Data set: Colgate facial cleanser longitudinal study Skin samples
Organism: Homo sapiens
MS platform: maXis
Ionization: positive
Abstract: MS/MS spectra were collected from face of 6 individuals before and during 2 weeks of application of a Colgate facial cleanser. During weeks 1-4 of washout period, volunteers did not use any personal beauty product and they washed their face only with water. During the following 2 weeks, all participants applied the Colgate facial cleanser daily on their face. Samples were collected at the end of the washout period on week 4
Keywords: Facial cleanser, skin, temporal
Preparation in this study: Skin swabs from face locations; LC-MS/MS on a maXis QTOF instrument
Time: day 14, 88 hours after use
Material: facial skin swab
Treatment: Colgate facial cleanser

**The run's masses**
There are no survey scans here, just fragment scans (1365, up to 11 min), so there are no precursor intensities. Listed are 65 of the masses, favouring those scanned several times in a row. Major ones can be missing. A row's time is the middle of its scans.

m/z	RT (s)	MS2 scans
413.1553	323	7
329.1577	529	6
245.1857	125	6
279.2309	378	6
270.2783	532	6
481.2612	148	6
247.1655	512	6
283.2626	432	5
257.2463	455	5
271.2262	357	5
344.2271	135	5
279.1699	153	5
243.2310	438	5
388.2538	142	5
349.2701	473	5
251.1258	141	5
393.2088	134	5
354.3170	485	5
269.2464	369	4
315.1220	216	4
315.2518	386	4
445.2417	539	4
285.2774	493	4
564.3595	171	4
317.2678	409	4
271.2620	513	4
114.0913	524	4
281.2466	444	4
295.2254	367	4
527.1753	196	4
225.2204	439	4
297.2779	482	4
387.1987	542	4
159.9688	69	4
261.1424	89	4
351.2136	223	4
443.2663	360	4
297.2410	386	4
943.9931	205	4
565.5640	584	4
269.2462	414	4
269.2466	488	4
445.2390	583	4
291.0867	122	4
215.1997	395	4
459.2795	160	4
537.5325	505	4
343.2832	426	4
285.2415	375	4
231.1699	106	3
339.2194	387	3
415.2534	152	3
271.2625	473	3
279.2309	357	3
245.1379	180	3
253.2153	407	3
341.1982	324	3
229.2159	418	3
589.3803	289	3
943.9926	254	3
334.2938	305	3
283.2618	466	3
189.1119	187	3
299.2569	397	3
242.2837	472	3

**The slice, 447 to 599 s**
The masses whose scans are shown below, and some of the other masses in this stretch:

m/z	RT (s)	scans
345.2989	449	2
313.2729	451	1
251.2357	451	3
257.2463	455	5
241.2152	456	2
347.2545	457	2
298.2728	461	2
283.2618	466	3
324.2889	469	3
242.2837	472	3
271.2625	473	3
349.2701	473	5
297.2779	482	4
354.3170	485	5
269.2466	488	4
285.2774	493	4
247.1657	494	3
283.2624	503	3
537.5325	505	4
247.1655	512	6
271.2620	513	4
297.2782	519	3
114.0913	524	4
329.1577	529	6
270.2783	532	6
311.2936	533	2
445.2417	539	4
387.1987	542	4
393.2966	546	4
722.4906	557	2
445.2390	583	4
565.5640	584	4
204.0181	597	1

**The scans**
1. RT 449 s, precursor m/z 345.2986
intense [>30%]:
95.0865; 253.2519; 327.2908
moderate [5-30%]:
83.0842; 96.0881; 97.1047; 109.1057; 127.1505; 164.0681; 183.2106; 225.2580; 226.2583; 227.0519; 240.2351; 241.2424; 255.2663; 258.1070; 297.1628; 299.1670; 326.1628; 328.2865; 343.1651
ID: Probably MG 17:0, C20H40O4, as [M+H]+.

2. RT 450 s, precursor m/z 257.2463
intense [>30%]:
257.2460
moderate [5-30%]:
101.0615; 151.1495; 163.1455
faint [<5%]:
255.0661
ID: Ion formula probably C16H33O2+.

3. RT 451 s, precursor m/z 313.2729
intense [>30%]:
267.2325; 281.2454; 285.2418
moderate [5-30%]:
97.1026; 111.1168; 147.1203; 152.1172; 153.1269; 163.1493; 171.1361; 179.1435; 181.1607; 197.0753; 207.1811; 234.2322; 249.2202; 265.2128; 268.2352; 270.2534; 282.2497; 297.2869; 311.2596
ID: Ion formula probably C19H37O3+. Estimated probability 0.89.
Peak formulas, by exact mass: m/z 285.2418 C17H33O3+; m/z 281.2454 C18H33O2+; m/z 267.2325 C17H31O2+; m/z 249.2202 C17H29O+; m/z 153.1269 C10H17O+; m/z 111.1168 C8H15+
Chance of each structure for C19H36O3 [M+H]+: Methyl 10-oxooctadecanoate, CCCCCCCCC(=O)CCCCCCCCC(=O)OC 0.07; Methyl 12-oxooctadecanoate, CCCCCCC(=O)CCCCCCCCCCC(=O)OC 0.04; Octadecanoic acid, 8-oxo-, methyl ester, CCCCCCCCCCC(=O)CCCCCCC(=O)OC 0.04; something else 0.85

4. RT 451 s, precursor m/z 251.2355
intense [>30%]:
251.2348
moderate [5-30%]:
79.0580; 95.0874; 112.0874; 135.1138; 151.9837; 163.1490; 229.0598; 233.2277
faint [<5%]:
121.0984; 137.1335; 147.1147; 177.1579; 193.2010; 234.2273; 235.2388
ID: Ion formula probably C17H31O+.

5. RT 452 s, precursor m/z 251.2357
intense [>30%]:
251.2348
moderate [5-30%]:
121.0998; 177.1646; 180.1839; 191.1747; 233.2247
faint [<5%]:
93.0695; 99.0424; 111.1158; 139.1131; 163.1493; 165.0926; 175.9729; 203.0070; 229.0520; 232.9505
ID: C17H31O+; most likely C17H30O as [M+H]+. No structure assigned.

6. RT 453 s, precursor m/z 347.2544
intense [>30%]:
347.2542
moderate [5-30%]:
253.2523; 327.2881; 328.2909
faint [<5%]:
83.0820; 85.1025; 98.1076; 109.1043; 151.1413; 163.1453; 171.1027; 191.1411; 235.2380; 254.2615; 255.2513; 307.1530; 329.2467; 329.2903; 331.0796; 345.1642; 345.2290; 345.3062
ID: Ion formula probably C20H36NaO3+. This ion alone may not settle the call.

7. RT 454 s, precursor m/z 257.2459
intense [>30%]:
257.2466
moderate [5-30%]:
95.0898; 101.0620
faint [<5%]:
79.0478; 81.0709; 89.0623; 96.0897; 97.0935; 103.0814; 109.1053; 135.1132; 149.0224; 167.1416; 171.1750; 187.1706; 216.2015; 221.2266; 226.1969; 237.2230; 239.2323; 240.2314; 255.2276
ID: Composition C16H33O2+; not identified further. This scan alone may not settle the call.

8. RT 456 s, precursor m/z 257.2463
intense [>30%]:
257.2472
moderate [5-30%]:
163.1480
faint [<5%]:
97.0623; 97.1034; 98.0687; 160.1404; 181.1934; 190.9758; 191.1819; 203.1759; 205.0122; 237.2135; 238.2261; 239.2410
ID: C16H33O2+; most likely C16H32O2 as [M+H]+. No structure assigned.

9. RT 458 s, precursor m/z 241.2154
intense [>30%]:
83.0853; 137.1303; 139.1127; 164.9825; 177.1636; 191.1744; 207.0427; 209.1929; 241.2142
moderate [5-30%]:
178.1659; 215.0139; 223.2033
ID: Ion formula probably C15H29O2+. Much of the strong signal is not assigned to this ion.

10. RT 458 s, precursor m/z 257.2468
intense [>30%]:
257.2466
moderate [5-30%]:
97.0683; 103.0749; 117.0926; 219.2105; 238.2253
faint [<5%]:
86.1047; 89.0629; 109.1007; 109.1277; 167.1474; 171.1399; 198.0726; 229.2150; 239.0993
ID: Composition C16H33O2+; not identified further. Possibly formed in the source.

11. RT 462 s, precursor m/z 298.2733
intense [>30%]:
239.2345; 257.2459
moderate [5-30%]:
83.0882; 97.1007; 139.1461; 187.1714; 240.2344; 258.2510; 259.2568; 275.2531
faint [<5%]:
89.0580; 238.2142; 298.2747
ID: Composition C18H36NO2+; not identified further. This scan alone may not settle the call.

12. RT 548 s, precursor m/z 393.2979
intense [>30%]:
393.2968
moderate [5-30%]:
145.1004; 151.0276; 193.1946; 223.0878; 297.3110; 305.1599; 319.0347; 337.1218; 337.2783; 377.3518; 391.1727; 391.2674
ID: Composition C22H42NaO4+; not identified further. This ion alone may not settle the call.

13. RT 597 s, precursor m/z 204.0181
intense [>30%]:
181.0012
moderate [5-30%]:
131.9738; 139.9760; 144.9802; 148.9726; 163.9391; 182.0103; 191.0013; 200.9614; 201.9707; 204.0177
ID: Likely iron adduct ion: FeC5H12N2O3+. Estimated probability 0.84.

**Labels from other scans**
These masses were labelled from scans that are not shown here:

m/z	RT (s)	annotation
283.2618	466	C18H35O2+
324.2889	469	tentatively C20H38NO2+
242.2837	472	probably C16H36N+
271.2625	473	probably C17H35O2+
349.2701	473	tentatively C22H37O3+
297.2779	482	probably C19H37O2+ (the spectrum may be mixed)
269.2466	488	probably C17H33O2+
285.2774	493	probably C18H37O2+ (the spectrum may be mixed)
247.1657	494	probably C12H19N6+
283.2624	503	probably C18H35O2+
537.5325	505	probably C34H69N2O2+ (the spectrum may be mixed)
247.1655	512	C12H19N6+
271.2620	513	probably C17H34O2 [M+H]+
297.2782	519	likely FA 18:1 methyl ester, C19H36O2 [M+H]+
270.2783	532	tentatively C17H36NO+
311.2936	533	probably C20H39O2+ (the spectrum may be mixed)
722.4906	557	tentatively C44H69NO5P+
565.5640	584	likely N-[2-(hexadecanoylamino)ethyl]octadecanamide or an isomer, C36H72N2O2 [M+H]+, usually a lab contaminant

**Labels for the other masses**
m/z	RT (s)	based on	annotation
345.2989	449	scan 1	likely MG 17:0, C20H40O4 [M+H]+
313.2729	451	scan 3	tentatively C19H37O3+
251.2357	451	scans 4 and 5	probably C17H30O [M+H]+
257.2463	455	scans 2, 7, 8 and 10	probably C16H32O2 [M+H]+
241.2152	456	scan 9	tentatively C15H29O2+ (the spectrum may be mixed)
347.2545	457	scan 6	tentatively C20H36NaO3+
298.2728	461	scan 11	probably C18H36NO2+
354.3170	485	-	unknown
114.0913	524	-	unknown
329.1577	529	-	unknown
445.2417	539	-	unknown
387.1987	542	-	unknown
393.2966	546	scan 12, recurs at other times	probably C22H42NaO4+ (perhaps background, or a peak's tail)
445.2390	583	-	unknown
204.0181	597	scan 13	probably an iron adduct ion